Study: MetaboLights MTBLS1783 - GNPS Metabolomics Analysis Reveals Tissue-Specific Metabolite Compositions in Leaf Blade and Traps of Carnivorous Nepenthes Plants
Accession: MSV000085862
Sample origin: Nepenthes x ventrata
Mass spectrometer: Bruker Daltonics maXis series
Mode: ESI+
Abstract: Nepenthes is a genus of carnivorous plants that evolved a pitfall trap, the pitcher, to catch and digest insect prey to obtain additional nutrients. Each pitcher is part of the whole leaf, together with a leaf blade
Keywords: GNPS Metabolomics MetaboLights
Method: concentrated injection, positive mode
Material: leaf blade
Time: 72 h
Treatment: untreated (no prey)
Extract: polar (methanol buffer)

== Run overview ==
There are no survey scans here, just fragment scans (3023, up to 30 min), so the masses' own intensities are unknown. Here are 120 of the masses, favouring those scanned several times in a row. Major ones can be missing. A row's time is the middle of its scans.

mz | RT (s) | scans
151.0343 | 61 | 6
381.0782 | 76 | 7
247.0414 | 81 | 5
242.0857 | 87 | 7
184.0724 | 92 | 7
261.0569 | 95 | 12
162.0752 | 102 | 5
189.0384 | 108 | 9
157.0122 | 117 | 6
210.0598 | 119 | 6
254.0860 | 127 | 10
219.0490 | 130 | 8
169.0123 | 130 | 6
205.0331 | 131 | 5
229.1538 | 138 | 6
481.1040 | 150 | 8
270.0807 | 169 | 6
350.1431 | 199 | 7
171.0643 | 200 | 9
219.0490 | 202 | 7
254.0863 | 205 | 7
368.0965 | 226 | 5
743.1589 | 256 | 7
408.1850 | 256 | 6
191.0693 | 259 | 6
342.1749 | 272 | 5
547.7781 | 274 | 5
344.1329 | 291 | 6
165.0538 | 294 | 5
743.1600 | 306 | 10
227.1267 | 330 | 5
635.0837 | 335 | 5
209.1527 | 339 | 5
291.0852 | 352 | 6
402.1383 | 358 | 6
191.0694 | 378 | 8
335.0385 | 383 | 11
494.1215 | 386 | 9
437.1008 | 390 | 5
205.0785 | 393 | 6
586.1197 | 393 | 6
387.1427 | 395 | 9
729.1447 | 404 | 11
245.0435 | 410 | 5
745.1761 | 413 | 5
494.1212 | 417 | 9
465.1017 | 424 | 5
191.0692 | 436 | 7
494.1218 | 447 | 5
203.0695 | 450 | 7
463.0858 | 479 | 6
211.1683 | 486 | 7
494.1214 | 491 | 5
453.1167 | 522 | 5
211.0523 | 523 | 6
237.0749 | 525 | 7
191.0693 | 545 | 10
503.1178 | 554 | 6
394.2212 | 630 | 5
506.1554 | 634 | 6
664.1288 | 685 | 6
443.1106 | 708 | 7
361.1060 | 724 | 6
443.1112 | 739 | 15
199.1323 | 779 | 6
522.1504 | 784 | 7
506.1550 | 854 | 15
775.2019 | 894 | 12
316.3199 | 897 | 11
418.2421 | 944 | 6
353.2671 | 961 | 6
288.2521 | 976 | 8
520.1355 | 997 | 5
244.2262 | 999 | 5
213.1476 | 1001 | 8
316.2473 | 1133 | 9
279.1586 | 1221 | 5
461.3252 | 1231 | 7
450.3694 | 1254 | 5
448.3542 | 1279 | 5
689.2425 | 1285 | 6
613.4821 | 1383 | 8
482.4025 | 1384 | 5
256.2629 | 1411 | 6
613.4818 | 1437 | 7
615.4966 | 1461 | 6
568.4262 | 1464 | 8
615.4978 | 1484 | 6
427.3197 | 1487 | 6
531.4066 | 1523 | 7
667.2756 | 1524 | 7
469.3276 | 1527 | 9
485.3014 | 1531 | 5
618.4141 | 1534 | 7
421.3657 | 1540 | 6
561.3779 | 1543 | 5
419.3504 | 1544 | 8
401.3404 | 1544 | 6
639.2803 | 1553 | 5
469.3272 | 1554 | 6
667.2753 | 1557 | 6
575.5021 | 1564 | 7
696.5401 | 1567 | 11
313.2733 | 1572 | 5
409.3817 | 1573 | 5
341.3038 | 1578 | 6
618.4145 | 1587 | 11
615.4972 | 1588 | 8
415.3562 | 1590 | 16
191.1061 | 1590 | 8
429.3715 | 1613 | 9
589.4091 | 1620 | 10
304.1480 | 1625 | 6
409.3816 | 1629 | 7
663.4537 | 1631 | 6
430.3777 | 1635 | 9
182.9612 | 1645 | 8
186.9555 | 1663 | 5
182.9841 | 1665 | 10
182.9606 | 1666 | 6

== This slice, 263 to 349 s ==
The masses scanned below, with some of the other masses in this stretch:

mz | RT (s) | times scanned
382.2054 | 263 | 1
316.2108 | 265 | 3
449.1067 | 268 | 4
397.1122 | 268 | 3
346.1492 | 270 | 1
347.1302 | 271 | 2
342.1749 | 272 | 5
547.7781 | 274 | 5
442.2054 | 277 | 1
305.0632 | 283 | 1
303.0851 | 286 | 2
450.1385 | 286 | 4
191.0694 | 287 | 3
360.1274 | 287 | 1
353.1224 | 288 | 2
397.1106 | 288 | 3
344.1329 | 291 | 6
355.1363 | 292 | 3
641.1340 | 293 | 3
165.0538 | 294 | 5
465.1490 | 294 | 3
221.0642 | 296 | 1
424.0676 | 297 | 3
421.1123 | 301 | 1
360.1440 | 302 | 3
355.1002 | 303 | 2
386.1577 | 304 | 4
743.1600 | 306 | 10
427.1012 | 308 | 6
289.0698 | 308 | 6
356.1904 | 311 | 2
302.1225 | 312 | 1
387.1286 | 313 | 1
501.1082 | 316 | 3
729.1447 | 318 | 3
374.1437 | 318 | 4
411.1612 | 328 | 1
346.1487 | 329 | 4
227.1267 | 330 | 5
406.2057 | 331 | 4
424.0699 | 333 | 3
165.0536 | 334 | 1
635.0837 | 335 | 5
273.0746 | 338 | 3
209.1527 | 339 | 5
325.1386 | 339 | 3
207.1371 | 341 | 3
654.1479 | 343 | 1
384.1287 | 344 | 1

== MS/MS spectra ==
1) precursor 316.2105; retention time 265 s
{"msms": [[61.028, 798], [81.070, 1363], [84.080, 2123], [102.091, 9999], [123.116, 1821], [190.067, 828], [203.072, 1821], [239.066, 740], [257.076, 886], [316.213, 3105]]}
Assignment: Ion C16H30NO5+, likely [M+H]+ of C16H29NO5; structure open.
Possible structures for C16H29NO5 [M+H]+ (probability): 0.10 COC(=O)CCC(=O)OCCN1C(C)(C)CC(O)CC1(C)C; 0.90 other

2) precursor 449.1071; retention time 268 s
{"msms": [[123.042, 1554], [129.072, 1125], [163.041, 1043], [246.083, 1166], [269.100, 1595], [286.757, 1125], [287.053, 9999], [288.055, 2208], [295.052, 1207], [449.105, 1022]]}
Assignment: Ion formula C21H21O11+; adduct and structure open. Likely class: Flavonoids.

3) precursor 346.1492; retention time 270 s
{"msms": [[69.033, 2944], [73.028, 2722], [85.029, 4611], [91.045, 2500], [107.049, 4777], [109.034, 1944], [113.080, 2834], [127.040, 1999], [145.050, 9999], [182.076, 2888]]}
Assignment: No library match. No confident formula. By mass alone: 85.029 C4H5O2+, 73.028 C3H5O2+.

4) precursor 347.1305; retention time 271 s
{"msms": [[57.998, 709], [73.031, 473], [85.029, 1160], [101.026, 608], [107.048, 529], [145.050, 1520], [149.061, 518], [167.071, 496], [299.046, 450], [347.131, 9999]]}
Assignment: Ion formula probably C15H23O9+. This scan alone may not settle the call.

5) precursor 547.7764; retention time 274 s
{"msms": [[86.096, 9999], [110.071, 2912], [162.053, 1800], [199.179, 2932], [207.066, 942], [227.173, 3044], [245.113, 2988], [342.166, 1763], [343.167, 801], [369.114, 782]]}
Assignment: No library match. No confident formula. By mass alone: 110.071 C5H8N3+, 86.096 C5H12N+.

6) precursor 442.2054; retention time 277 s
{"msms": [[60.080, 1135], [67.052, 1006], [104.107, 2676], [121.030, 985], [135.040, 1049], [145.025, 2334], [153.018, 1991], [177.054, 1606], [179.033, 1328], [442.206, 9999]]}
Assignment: Ion formula probably C21H32NO9+.
Possible structures for C21H28O9 [M+NH4]+ (probability): 0.06 CCCCOC(=O)C1(O)CC(O)C(OC(=O)C=Cc2ccc(O)c(OC)c2)C(O)C1; 0.06 Hycandinic acid ester-1, CCCCOC(=O)C1(O)CC(O)C(O)C(OC(=O)C=Cc2ccc(O)c(OC)c2)C1; 0.88 other

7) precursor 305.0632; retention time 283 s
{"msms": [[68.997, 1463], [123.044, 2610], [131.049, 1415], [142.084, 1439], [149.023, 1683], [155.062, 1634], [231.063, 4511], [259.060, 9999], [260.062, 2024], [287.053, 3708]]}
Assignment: Ion formula probably C15H13O7+.
Possible structures for C15H12O7 [M+H]+ (probability): 0.10 Taxifolin, O=C1c2c(O)cc(O)cc2OC(c2ccc(O)c(O)c2)C1O; 0.04 Dihydrorobinetin, O=C1c2ccc(O)cc2OC(c2cc(O)c(O)c(O)c2)C1O; 0.86 other

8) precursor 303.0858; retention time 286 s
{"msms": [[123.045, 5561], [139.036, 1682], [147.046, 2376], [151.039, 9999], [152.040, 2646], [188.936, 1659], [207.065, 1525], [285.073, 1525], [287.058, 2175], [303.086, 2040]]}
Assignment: Ion formula C16H15O6+; adduct and structure open.

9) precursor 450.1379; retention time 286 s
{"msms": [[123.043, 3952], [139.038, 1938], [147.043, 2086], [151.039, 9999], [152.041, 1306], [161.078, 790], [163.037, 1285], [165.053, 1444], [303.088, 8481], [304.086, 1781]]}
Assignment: Ion formula probably C21H24NO10+.
Possible structures for C21H23NO10 [M+H]+ (probability): 0.14 O=C(O)CCC(NCc1c(O)cc(O)c2c1OC(c1ccc(O)c(O)c1)C(O)C2)C(=O)O (in silico); 0.86 other

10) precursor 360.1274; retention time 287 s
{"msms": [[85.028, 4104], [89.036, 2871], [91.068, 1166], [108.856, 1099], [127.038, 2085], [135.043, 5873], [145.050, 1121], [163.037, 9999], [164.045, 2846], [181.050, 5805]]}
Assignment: Ion formula C15H22NO9+; adduct and structure open. This scan alone may not settle the call.

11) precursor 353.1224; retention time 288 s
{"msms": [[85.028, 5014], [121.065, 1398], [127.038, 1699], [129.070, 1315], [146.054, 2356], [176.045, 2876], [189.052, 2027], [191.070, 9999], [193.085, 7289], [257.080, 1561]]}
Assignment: Ion formula probably C17H21O8+.

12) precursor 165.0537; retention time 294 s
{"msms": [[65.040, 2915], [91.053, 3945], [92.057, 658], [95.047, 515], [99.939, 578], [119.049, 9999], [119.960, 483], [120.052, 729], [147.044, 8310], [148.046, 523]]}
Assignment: Ion formula C9H9O3+; adduct and structure open. Likely class: Cinnamic acids and derivatives. This scan alone may not settle the call.

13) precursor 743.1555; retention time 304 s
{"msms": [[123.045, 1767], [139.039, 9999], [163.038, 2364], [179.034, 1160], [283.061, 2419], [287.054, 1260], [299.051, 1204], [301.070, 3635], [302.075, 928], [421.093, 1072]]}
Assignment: Ion formula probably C36H32NaO16+. This scan alone may not settle the call.

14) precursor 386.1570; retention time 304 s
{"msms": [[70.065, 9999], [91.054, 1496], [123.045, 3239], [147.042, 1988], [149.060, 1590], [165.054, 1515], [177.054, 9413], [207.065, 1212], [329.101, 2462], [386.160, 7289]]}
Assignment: Ion C21H24NO6+, likely [M+H]+ of C21H23NO6; structure open. This scan alone may not settle the call.

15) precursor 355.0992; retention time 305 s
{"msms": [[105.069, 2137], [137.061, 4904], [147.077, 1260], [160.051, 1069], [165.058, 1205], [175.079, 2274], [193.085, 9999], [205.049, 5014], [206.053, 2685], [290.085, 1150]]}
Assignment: Ion C16H19O9+, likely [M+H]+ of C16H18O9; structure open. This scan alone may not settle the call.
Possible structures for C16H18O9 [M+H]+ (probability): 0.38 Biflorin, Cc1cc(=O)c2c(O)c(C3OC(CO)C(O)C(O)C3O)c(O)cc2o1; 0.05 Isobiflorin, Cc1cc(=O)c2c(O)cc(O)c(C3OC(CO)C(O)C(O)C3O)c2o1; 0.04 COc1ccc2c(O)c(C3OC(CO)C(O)C(O)C3O)c(=O)oc2c1; 0.53 other

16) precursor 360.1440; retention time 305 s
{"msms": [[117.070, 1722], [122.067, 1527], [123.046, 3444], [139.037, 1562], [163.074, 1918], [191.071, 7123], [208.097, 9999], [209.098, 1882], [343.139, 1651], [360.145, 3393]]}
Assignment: Ion formula C19H22NO6+; adduct and structure open. This scan alone may not settle the call.

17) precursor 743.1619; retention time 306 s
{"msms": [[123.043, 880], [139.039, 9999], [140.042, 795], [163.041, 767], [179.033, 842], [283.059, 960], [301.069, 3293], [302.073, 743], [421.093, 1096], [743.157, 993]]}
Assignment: Ion formula probably C35H35O16S+. This scan alone may not settle the call.

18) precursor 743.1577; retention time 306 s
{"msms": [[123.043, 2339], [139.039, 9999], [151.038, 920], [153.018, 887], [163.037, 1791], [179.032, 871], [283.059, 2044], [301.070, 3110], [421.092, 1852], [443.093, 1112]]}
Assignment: Ion formula probably C35H35O16S+. This scan alone may not settle the call.

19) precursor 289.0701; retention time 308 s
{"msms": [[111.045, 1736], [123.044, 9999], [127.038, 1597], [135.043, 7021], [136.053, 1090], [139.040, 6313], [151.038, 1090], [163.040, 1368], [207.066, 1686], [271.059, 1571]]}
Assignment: Ion formula C15H13O6+; adduct and structure open. This scan alone may not settle the call.

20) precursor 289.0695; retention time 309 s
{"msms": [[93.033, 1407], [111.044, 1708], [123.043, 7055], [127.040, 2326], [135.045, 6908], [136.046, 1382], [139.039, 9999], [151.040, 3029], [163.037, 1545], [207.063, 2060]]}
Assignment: Ion C15H13O6+, likely [M+H]+ of C15H12O6; structure open.
Possible structures for C15H12O6 [M+H]+ (probability): 0.13 O=C1Cc2c(O)cc(O)cc2OC1c1ccc(O)c(O)c1; 0.06 2-(3,4-dihydroxyphenyl)-4H-chromene-4,5,7-triol, Oc1cc(O)c2c(c1)OC(c1ccc(O)c(O)c1)=CC2O; 0.03 4-(5,7-dihydroxy-2H-chromen-3-yl)benzene-1,2,3-triol, Oc1cc(O)c2c(c1)OCC(c1ccc(O)c(O)c1O)=C2; 0.78 other

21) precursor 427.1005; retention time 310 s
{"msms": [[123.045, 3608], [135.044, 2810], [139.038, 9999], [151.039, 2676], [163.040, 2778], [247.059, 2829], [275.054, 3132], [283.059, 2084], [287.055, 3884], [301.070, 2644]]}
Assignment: Ion formula C22H19O9+; adduct and structure open.

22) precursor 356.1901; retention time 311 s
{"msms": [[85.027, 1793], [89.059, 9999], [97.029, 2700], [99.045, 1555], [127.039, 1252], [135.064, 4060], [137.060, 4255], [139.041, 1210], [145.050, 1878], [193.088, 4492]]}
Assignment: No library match. Candidate ion formulas, none certain: C14H30NO9+, score 0.56. Top candidate: [M+NH4]+ of C14H26O9. By mass alone: 137.060 C8H9O2+, 127.039 C6H7O3+, 97.029 C5H5O2+, 89.059 C4H9O2+, 85.027 C4H5O2+.

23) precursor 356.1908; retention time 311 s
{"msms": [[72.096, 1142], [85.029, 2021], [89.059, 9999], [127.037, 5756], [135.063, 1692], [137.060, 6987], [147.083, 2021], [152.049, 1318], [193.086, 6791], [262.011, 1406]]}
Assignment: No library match. No confident formula. By mass alone: 137.060 C8H9O2+, 89.059 C4H9O2+, 85.029 C4H5O2+.

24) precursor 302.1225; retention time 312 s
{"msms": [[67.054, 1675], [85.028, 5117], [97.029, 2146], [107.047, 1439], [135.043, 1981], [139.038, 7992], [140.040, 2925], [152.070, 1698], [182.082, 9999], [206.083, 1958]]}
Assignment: Ion formula probably C13H20NO7+.
Possible structures (probability): 0.14 CCC1=NC2C(C=C(C(=O)OC)OC2C(O)C(O)CO)O1 as [M+H]+; 0.04 4-Hydroxybenzoyl alpha-rhamnopyranoside, CC1OC(OC(=O)c2ccc(O)cc2)C(O)C(O)C1O as [M+NH4]+; 0.82 other

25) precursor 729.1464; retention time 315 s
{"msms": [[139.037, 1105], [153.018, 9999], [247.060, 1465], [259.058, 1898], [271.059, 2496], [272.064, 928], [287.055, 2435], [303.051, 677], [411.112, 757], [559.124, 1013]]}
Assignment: Ion C37H29O16+, likely [M+H]+ of C37H28O16; structure open.

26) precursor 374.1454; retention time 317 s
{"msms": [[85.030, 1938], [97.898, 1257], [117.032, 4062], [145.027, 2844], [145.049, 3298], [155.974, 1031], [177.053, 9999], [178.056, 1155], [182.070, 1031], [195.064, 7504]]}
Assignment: Ion formula probably C16H24NO9+. This scan alone may not settle the call.

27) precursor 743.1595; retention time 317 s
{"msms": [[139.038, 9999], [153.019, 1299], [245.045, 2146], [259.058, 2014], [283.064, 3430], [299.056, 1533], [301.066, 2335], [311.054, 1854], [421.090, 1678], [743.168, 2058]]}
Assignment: Ion formula probably C36H32NaO16+. This scan alone may not settle the call.

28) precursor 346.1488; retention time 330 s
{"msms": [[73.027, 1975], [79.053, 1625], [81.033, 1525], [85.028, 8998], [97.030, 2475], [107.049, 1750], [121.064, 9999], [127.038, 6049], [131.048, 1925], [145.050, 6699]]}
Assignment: Ion C15H24NO8+, likely [M+NH4]+ of C15H20O8; structure open.
Possible structures for C15H20O8 [M+NH4]+ (probability): 0.14 3-phenyllactyl-glucose, O=C(OC1OC(CO)C(O)C(O)C1O)C(O)Cc1ccccc1; 0.06 O=C(O)C(Cc1ccccc1)OC1OC(CO)C(O)C(O)C1O (in silico); 0.03 O=C(O)C(COC1OC(CO)C(O)C(O)C1O)c1ccccc1; 0.77 other

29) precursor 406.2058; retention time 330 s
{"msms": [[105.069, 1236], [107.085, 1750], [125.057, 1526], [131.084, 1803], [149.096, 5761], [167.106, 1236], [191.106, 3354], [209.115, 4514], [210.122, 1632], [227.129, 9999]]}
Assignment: Ion formula C18H32NO9+; adduct and structure open. Likely class: Fatty Acyls.

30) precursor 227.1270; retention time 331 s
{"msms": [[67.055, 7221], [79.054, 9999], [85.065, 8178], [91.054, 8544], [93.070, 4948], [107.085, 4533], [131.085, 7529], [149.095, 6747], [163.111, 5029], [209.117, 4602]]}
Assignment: Ion formula C12H19O4+; adduct and structure open. Likely class: Fatty Acyls.

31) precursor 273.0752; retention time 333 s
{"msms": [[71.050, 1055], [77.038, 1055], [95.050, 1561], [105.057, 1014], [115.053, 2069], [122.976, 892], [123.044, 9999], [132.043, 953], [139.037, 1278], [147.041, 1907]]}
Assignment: Ion formula C15H13O5+; adduct and structure open.
Possible structures for C15H14O6 [M+H-H2O]+ (probability): 0.11 epicatechin, Oc1cc(O)c2c(c1)OC(c1ccc(O)c(O)c1)C(O)C2; 0.89 other

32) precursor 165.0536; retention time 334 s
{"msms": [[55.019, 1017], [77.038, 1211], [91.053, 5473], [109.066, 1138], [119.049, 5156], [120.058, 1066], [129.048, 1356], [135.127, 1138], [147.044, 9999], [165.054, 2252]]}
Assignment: Ion formula probably C9H9O3+. The call may need more than this one scan.

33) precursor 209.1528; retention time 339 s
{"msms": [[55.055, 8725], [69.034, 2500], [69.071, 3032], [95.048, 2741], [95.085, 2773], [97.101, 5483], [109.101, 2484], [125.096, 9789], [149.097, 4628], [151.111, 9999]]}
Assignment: Ion formula C13H21O2+; adduct and structure open.
Possible structures for C13H20O2 [M+H]+ (probability): 0.19 CC(=O)C=CC12OC1(C)CCCC2(C)C; 0.03 Theaspirone, CC1=CC(=O)CC(C)(C)C12CCC(C)O2; 0.78 other

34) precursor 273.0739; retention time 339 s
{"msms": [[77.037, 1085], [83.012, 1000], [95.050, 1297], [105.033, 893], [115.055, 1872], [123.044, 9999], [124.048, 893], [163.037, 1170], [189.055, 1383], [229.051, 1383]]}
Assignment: Ion formula C15H13O5+; adduct and structure open.

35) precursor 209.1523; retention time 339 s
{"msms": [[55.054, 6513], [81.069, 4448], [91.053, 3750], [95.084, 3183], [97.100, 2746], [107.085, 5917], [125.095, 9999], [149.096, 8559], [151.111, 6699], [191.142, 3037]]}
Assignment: Ion formula C13H21O2+; adduct and structure open.
Possible structures for C13H20O2 [M+H]+ (probability): 0.19 CC(=O)C=CC12OC1(C)CCCC2(C)C; 0.03 Theaspirone, CC1=CC(=O)CC(C)(C)C12CCC(C)O2; 0.78 other

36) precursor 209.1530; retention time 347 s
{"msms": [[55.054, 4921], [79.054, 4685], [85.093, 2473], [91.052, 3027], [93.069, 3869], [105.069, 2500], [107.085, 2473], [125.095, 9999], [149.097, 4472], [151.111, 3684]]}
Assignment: Ion formula C13H21O2+; adduct and structure open.
Possible structures for C13H22O3 [M+H-H2O]+ (probability): 0.14 9-Epiblumenol B, CC1=CC(=O)CC(C)(C)C1(O)CCC(C)O; 0.86 other

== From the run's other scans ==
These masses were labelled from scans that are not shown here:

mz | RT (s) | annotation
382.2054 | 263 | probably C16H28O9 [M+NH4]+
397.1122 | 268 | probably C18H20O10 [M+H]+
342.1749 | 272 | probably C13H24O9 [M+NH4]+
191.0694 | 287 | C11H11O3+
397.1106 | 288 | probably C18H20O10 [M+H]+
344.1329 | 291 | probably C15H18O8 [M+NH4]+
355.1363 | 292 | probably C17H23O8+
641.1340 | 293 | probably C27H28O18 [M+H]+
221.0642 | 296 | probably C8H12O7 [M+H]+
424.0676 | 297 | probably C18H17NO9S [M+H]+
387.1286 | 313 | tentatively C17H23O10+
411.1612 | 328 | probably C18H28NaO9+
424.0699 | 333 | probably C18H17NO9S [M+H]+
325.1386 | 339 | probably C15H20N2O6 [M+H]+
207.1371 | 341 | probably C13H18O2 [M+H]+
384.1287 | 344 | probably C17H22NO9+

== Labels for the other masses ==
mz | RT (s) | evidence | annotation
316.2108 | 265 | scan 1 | probably C16H29NO5 [M+H]+
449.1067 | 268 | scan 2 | C21H21O11+
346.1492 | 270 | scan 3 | unknown
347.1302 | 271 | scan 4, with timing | tentatively C15H23O9+, though it may just be [M+Na]+ of the molecule that gives 342.1749 (C13H24O9)
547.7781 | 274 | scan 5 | unknown
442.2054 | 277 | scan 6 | tentatively C21H32NO9+
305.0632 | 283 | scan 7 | tentatively C15H13O7+
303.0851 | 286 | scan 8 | probably C16H15O6+
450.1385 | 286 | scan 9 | tentatively C21H24NO10+
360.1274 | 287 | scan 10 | probably C15H22NO9+
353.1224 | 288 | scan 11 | tentatively C17H21O8+
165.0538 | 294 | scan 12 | probably C9H9O3+
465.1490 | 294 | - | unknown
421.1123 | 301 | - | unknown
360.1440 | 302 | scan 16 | probably C19H22NO6+
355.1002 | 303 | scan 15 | probably C16H18O9 [M+H]+
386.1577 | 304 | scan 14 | probably C21H23NO6 [M+H]+
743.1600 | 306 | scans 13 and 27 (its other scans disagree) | tentatively C36H32NaO16+
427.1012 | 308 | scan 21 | C22H19O9+
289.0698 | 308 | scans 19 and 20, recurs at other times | probably C15H12O6 [M+H]+ (perhaps background, or a peak's tail)
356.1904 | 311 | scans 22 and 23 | unknown
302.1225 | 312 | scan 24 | tentatively C13H20NO7+
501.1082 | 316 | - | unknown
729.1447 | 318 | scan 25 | probably C37H28O16 [M+H]+
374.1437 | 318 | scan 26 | tentatively C16H24NO9+
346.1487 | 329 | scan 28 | probably C15H20O8 [M+NH4]+
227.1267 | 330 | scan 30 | C12H19O4+
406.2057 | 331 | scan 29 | C18H32NO9+
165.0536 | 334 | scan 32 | tentatively C9H9O3+
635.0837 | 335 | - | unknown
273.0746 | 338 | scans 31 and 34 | C15H13O5+
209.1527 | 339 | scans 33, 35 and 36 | C13H21O2+
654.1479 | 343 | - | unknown